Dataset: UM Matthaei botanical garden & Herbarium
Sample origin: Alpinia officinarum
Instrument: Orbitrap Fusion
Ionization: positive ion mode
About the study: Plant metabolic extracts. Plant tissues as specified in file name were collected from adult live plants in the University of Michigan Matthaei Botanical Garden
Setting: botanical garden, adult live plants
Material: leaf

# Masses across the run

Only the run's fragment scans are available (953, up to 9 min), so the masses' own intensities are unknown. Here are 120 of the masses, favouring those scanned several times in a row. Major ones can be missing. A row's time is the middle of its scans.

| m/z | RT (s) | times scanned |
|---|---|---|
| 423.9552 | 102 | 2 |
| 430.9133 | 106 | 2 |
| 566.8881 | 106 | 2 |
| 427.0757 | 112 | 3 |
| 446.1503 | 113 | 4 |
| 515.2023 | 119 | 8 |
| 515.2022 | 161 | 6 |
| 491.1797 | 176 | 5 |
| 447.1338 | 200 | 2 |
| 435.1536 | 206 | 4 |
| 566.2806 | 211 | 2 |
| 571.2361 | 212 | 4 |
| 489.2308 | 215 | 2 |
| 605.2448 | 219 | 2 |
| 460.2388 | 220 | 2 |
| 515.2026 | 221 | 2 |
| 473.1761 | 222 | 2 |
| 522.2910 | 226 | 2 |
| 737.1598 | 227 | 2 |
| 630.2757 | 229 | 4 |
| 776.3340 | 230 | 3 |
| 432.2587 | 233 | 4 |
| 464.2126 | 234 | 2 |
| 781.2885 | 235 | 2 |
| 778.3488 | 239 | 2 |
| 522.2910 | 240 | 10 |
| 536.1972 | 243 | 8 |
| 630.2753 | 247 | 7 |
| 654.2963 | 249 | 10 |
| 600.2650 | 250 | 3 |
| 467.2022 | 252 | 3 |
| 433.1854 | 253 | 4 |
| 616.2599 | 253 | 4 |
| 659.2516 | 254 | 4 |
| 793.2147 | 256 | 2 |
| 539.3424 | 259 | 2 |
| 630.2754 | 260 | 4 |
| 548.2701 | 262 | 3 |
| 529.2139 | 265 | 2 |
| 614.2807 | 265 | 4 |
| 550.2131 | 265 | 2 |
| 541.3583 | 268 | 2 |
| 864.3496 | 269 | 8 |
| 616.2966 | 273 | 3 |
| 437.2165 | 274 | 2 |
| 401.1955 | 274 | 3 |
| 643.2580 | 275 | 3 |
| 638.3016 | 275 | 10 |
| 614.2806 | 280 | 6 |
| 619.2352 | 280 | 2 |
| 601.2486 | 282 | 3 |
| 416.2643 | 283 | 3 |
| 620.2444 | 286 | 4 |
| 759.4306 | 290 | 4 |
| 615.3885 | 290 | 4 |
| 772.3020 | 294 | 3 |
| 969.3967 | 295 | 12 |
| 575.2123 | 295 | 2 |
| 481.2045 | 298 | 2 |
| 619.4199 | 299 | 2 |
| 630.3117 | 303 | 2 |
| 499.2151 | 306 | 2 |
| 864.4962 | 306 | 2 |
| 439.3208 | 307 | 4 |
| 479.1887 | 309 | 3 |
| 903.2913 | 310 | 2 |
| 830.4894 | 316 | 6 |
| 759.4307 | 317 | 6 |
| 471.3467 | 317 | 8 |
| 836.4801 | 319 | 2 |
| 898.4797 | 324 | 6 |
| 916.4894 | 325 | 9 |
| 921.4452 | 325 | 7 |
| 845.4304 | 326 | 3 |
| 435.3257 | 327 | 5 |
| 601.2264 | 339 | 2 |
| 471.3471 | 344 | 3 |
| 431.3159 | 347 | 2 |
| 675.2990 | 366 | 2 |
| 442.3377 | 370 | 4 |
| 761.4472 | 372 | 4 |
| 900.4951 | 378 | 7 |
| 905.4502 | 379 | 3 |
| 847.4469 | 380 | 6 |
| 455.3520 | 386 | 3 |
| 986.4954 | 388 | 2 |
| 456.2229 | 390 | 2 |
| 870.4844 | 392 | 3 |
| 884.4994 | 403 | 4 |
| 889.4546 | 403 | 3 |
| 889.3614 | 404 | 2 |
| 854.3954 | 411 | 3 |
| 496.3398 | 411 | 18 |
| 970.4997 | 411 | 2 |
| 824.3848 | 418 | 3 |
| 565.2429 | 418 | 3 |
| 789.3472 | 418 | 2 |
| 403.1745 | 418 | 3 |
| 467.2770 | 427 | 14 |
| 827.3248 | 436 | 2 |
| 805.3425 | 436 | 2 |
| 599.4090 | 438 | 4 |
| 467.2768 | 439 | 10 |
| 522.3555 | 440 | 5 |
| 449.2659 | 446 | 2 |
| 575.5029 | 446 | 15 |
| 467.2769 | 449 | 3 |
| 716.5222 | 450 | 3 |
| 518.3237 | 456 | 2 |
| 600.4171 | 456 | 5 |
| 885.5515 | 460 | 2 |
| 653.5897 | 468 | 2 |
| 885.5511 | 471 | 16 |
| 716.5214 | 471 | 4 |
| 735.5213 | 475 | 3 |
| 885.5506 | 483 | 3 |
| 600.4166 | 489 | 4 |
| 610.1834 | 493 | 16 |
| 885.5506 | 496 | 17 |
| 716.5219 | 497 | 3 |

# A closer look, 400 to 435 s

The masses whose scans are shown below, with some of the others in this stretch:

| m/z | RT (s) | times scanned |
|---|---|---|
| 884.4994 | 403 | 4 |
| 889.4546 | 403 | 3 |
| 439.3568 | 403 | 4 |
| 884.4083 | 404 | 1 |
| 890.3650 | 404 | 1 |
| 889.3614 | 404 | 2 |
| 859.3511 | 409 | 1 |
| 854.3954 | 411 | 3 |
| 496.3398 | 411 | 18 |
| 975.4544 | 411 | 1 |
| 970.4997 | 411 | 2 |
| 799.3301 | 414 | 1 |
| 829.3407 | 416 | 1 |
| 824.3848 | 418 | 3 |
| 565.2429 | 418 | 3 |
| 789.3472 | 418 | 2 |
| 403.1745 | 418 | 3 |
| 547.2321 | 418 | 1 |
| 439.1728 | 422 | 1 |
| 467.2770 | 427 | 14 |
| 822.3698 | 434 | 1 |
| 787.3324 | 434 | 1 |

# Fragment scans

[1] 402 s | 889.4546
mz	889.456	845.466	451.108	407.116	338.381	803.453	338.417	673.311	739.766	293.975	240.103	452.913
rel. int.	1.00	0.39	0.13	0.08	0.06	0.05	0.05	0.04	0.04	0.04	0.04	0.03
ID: Best ion formula, uncertain: C45H70NaO16+. Confidence 0.52.
Peak assignments: 889.456 C45H70NaO16+ precursor; 845.466 C44H70NaO14+ loss of CO2; 803.453 C42H68NaO13+ loss of C3H2O3; 673.311 C32H49O15+; 407.116 C14H24NaO12+

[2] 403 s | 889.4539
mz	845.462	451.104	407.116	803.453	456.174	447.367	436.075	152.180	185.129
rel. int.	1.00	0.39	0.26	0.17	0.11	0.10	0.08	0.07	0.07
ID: Best ion formula, uncertain: C45H70NaO16+. Confidence 0.52.
Peak assignments: 803.453 C42H68NaO13+ loss of C3H2O3; 451.104 C24H19O9+; 447.367 C25H51O6+; 407.116 C14H24NaO12+

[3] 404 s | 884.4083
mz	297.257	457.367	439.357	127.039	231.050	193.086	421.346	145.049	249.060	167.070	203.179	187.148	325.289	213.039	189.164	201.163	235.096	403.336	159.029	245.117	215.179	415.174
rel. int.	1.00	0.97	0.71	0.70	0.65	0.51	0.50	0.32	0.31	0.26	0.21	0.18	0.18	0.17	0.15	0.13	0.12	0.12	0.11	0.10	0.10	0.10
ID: No confident formula. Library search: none.

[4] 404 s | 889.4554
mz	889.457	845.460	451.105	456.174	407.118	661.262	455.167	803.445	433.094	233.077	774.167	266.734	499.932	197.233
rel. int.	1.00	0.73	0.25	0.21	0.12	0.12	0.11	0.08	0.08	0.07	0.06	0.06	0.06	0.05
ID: The ion is C45H70NaO16+. Another ion of the same compound would help confirm this.

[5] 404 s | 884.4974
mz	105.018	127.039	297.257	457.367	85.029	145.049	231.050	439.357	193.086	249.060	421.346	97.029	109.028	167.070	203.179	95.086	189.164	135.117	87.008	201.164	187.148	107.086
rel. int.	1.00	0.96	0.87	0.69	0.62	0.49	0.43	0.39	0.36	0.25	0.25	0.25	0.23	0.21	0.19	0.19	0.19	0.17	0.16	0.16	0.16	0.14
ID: Ion C45H74NO16+, likely [M+NH4]+ of C45H70O16; structure open. Confidence 0.98.
Peak assignments: 457.367 C30H49O3+; 439.357 C30H47O2+; 421.346 C30H45O+; 297.257 C22H33+; 249.060 C9H13O8+; 231.050 C9H11O7+; 203.179 C15H23+; 201.164 C15H21+; 193.086 C11H13O3+; 189.164 C14H21+; 187.148 C14H19+; 167.070 C9H11O3+; 145.049 C6H9O4+; 135.117 C10H15+; 127.039 C6H7O3+; 109.028 C6H5O2+; 107.086 C8H11+; 105.018 C3H5O4+; 97.029 C5H5O2+; 95.086 C7H11+; 87.008 C3H3O3+; 85.029 C4H5O2+

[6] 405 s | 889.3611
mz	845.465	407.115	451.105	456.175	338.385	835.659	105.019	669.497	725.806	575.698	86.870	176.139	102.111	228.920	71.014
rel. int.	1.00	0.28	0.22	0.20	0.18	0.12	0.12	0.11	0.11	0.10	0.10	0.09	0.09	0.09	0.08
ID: Fragments with one fitting formula: 105.019 C3H5O4+, 71.014 C3H3O2+. No confident formula. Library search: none.

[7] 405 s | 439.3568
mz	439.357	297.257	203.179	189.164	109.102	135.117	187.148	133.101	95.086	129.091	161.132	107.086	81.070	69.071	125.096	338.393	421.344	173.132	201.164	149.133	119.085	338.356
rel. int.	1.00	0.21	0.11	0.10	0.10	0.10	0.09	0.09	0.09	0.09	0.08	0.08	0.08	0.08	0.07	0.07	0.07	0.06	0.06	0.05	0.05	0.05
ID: The ion is C30H47O2+. Confidence 1.00.
Peak assignments: 439.357 C30H47O2+ precursor; 203.179 C15H23+; 201.164 C15H21+; 189.164 C14H21+; 187.148 C14H19+; 173.132 C13H17+; 161.132 C12H17+; 149.133 C11H17+; 135.117 C10H15+; 133.101 C10H13+; 129.091 C7H13O2+; 125.096 C8H13O+; 119.085 C9H11+; 109.102 C8H13+; 107.086 C8H11+; 95.086 C7H11+; 81.070 C6H9+; 69.071 C5H9+
Structure candidates for C30H48O3 [M+H-H2O]+, most likely first: Trametenolic acid, CC(C)=CCCC(C(=O)O)C1CCC2(C)C3=C(CCC12C)C1(C)CCC(O)C(C)(C)C1CC3 11%; something else 89%

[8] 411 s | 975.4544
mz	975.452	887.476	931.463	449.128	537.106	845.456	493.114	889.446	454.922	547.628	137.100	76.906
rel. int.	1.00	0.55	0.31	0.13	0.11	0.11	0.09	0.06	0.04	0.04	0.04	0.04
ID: Ion C48H72NaO19+, likely [M+Na]+ of C48H72O19; structure open. Another ion of the same compound would help confirm this. Confidence 0.88.
Peak assignments: 975.452 C48H72NaO19+ precursor; 537.106 C18H26NaO17+; 493.114 C26H21O10+

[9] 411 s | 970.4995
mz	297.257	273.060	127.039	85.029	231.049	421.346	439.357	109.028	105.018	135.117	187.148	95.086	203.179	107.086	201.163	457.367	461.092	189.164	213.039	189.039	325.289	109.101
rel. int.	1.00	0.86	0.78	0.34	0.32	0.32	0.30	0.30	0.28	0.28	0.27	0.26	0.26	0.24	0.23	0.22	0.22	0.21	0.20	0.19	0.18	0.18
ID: Appears at about the same time as scan 8, and the two masses fit one molecule, C48H72O19, as [M+Na]+ there and [M+NH4]+ here. So this ion is probably C48H76NO19+.
Peak assignments: 461.092 C18H21O14+; 457.367 C30H49O3+; 439.357 C30H47O2+; 421.346 C30H45O+; 325.289 C24H37+; 297.257 C22H33+; 273.060 C11H13O8+; 213.039 C9H9O6+; 201.163 C15H21+; 189.164 C14H21+; 189.039 C7H9O6+; 187.148 C14H19+; 135.117 C10H15+; 127.039 C6H7O3+; 109.101 C8H13+; 109.028 C6H5O2+; 107.086 C8H11+; 105.018 C3H5O4+; 95.086 C7H11+; 85.029 C4H5O2+

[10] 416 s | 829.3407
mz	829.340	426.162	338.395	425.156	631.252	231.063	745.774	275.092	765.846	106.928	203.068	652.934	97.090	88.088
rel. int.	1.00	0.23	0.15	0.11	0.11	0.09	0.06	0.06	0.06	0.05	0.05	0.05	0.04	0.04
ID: Best ion formula, uncertain: C44H54NaO14+. Another ion of the same compound would help confirm this. Confidence 0.76.
Peak assignments: 829.340 C44H54NaO14+ precursor; 275.092 C15H15O5+; 231.063 C11H12NaO4+; 203.068 C10H12NaO3+

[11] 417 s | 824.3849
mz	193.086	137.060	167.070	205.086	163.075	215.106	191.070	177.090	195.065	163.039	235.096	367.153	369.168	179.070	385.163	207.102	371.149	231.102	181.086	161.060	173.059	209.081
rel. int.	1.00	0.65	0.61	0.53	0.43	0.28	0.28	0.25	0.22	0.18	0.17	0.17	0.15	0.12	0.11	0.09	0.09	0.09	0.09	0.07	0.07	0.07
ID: Ion C44H58NO14+, likely [M+NH4]+ of C44H54O14; structure open. Confidence 0.78.
Peak assignments: 385.163 C22H25O6+; 371.149 C21H23O6+; 367.153 C22H23O5+; 231.102 C14H15O3+; 215.106 C14H15O2+; 209.081 C11H13O4+; 207.102 C12H15O3+; 205.086 C12H13O3+; 195.065 C10H11O4+; 193.086 C11H13O3+; 191.070 C11H11O3+; 181.086 C10H13O3+; 179.070 C10H11O3+; 177.090 C11H13O2+; 173.059 C11H9O2+; 167.070 C9H11O3+; 163.075 C10H11O2+; 163.039 C9H7O3+; 161.060 C10H9O2+; 137.060 C8H9O2+

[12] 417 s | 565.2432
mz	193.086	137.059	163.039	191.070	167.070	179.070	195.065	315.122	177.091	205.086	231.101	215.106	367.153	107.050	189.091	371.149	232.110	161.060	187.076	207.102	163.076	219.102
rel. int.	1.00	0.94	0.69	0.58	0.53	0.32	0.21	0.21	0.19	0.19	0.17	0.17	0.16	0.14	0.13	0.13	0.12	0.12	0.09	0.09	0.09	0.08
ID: Best ion formula, uncertain: C32H37O9+. Confidence 0.63.
Peak assignments: 371.149 C21H23O6+; 367.153 C22H23O5+; 315.122 C18H19O5+; 232.110 C14H16O3+•; 219.102 C13H15O3+; 215.106 C14H15O2+; 207.102 C12H15O3+; 205.086 C12H13O3+; 195.065 C10H11O4+; 193.086 C11H13O3+; 191.070 C11H11O3+; 189.091 C12H13O2+; 187.076 C12H11O2+; 179.070 C10H11O3+; 177.091 C11H13O2+; 167.070 C9H11O3+; 163.076 C10H11O2+; 163.039 C9H7O3+; 161.060 C10H9O2+; 137.059 C8H9O2+; 107.050 C7H7O+

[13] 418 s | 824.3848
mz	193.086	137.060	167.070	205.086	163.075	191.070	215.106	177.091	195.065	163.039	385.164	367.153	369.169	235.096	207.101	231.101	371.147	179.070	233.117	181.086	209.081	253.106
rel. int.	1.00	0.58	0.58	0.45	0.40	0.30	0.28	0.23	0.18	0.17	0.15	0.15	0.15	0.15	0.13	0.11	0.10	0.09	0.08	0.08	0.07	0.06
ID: Ion C44H58NO14+, likely [M+NH4]+ of C44H54O14; structure open. Confidence 0.78.
Peak assignments: 385.164 C22H25O6+; 369.169 C22H25O5+; 367.153 C22H23O5+; 253.106 C13H17O5+; 235.096 C13H15O4+; 233.117 C14H17O3+; 231.101 C14H15O3+; 215.106 C14H15O2+; 209.081 C11H13O4+; 207.101 C12H15O3+; 205.086 C12H13O3+; 195.065 C10H11O4+; 193.086 C11H13O3+; 191.070 C11H11O3+; 181.086 C10H13O3+; 179.070 C10H11O3+; 177.091 C11H13O2+; 167.070 C9H11O3+; 163.075 C10H11O2+; 163.039 C9H7O3+; 137.060 C8H9O2+

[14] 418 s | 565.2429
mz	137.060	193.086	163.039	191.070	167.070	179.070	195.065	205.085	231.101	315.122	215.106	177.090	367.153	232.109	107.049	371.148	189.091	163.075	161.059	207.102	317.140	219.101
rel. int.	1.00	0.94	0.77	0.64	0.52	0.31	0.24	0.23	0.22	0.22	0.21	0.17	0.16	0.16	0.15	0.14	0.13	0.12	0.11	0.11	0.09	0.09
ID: Best ion formula, uncertain: C32H37O9+. Confidence 0.63.
Peak assignments: 371.148 C21H23O6+; 367.153 C22H23O5+; 317.140 C18H21O5+; 315.122 C18H19O5+; 232.109 C14H16O3+•; 231.101 C14H15O3+; 219.101 C13H15O3+; 215.106 C14H15O2+; 207.102 C12H15O3+; 205.085 C12H13O3+; 195.065 C10H11O4+; 193.086 C11H13O3+; 191.070 C11H11O3+; 189.091 C12H13O2+; 179.070 C10H11O3+; 177.090 C11H13O2+; 167.070 C9H11O3+; 163.075 C10H11O2+; 163.039 C9H7O3+; 161.059 C10H9O2+; 137.060 C8H9O2+; 107.049 C7H7O+

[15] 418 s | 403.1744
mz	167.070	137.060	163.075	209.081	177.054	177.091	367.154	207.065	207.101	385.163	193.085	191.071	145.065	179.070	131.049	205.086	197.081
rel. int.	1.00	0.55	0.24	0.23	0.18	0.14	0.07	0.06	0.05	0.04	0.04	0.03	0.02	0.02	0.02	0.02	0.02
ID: The ion is C22H27O7+. Confidence 1.00.
Peak assignments: 385.163 C22H25O6+ loss of H2O; 367.154 C22H23O5+ loss of 2 H2O; 209.081 C11H13O4+; 207.101 C12H15O3+; 207.065 C11H11O4+; 177.091 C11H13O2+; 177.054 C10H9O3+; 167.070 C9H11O3+; 163.075 C10H11O2+; 137.060 C8H9O2+

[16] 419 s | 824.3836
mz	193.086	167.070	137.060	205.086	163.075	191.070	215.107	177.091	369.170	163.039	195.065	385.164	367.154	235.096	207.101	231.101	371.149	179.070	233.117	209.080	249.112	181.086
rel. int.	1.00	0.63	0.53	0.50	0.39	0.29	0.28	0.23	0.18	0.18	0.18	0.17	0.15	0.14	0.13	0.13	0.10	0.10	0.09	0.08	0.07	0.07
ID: Ion C44H58NO14+, likely [M+NH4]+ of C44H54O14; structure open. Confidence 0.78.
Peak assignments: 385.164 C22H25O6+; 371.149 C21H23O6+; 369.170 C22H25O5+; 367.154 C22H23O5+; 249.112 C14H17O4+; 235.096 C13H15O4+; 233.117 C14H17O3+; 231.101 C14H15O3+; 215.107 C14H15O2+; 209.080 C11H13O4+; 207.101 C12H15O3+; 205.086 C12H13O3+; 195.065 C10H11O4+; 193.086 C11H13O3+; 191.070 C11H11O3+; 181.086 C10H13O3+; 179.070 C10H11O3+; 177.091 C11H13O2+; 167.070 C9H11O3+; 163.075 C10H11O2+; 163.039 C9H7O3+; 137.060 C8H9O2+

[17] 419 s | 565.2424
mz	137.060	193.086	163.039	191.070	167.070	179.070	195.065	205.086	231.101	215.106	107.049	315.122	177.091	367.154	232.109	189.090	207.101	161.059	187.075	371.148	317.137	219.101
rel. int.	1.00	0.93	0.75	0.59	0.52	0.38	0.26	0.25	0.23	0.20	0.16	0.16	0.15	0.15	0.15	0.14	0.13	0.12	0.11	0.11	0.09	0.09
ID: Best ion formula, uncertain: C32H37O9+. Confidence 0.63.
Peak assignments: 371.148 C21H23O6+; 367.154 C22H23O5+; 317.137 C18H21O5+; 315.122 C18H19O5+; 232.109 C14H16O3+•; 231.101 C14H15O3+; 219.101 C13H15O3+; 215.106 C14H15O2+; 207.101 C12H15O3+; 205.086 C12H13O3+; 195.065 C10H11O4+; 193.086 C11H13O3+; 191.070 C11H11O3+; 187.075 C12H11O2+; 179.070 C10H11O3+; 177.091 C11H13O2+; 167.070 C9H11O3+; 163.039 C9H7O3+; 161.059 C10H9O2+; 137.060 C8H9O2+; 107.049 C7H7O+

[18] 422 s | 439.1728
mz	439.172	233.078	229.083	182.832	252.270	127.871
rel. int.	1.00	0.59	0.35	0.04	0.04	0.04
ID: Best ion formula, uncertain: C23H28NaO7+. Confidence 0.89.
Peak assignments: 439.172 C23H28NaO7+ precursor; 233.078 C11H14NaO4+; 229.083 C12H14NaO3+

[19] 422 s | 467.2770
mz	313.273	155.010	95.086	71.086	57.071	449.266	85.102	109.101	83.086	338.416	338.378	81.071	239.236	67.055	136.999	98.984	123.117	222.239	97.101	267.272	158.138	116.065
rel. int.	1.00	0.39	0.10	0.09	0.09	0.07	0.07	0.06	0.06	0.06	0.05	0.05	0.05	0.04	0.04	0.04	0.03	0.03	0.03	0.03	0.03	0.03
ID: Best ion formula, uncertain: C22H44O8P+. Confidence 0.68.
Peak assignments: 449.266 C22H42O7P+ loss of H2O; 313.273 C19H37O3+; 155.010 C3H8O5P+; 109.101 C8H13+; 95.086 C7H11+; 85.102 C6H13+; 83.086 C6H11+; 81.071 C6H9+; 71.086 C5H11+; 57.071 C4H9+

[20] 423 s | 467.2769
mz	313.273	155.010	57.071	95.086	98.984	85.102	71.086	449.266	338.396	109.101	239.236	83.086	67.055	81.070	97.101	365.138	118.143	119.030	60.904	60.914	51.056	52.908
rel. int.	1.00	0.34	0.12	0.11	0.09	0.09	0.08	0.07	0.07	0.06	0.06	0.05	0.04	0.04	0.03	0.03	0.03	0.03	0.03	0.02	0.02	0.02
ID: Best ion formula, uncertain: C22H44O8P+. Confidence 0.68.
Peak assignments: 449.266 C22H42O7P+ loss of H2O; 313.273 C19H37O3+; 155.010 C3H8O5P+; 109.101 C8H13+; 98.984 H4O4P+; 95.086 C7H11+; 85.102 C6H13+; 83.086 C6H11+; 71.086 C5H11+; 67.055 C5H7+; 57.071 C4H9+

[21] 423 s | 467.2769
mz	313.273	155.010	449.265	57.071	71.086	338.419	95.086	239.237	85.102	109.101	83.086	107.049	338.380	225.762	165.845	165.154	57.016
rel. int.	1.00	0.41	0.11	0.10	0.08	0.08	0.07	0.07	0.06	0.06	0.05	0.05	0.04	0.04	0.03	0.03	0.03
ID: Best ion formula, uncertain: C22H44O8P+. Confidence 0.68.
Peak assignments: 449.265 C22H42O7P+ loss of H2O; 313.273 C19H37O3+; 239.237 C16H31O+; 155.010 C3H8O5P+; 109.101 C8H13+; 107.049 C7H7O+; 95.086 C7H11+; 85.102 C6H13+; 83.086 C6H11+; 71.086 C5H11+; 57.071 C4H9+

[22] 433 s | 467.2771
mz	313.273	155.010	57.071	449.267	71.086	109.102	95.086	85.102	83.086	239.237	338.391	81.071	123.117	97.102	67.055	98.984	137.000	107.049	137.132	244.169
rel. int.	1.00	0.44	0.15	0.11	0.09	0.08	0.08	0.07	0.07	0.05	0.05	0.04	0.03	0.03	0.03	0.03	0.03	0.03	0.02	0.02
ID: Best ion formula, uncertain: C22H44O8P+. Confidence 0.68. Likely class: Glycerophospholipids.
Peak assignments: 449.267 C22H42O7P+ loss of H2O; 313.273 C19H37O3+; 239.237 C16H31O+; 155.010 C3H8O5P+; 109.102 C8H13+; 95.086 C7H11+; 85.102 C6H13+; 83.086 C6H11+; 71.086 C5H11+; 57.071 C4H9+

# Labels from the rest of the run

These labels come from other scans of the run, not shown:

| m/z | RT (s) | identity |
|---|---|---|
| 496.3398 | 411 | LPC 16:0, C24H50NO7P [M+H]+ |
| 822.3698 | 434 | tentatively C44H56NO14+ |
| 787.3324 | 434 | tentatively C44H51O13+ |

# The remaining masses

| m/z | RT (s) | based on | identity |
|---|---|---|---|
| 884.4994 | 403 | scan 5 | probably C45H70O16 [M+NH4]+ |
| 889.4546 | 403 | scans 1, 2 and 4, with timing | probably [M+Na]+ of the molecule that gives 884.4994 (C45H70O16) |
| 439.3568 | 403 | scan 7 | C30H47O2+ |
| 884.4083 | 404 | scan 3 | unknown |
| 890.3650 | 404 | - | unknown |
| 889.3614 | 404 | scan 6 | unknown |
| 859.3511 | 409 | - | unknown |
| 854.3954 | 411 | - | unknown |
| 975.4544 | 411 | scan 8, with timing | probably [M+Na]+ of the molecule that gives 970.4997 (C48H72O19) |
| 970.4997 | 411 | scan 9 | probably C48H72O19 [M+NH4]+ |
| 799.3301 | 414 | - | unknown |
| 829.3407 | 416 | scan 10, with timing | probably [M+Na]+ of the molecule that gives 824.3848 (C44H54O14) |
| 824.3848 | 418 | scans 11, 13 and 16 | probably C44H54O14 [M+NH4]+ |
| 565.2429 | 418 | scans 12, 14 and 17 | tentatively C32H37O9+ |
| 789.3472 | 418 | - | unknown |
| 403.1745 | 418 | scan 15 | C22H27O7+ |
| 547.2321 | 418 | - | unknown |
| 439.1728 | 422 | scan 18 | tentatively C23H28NaO7+ |
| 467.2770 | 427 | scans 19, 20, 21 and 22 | tentatively C22H44O8P+ |

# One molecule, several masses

- At 403 s, 2 masses probably come from one molecule, C45H70O16: 884.4994 [M+NH4]+ and 889.4546 [M+Na]+.
- At 411 s, 2 masses probably come from one molecule, C48H72O19: 970.4997 [M+NH4]+ and 975.4544 [M+Na]+.
- At 418 s, 2 masses probably come from one molecule, C44H54O14: 824.3848 [M+NH4]+ and 829.3407 [M+Na]+.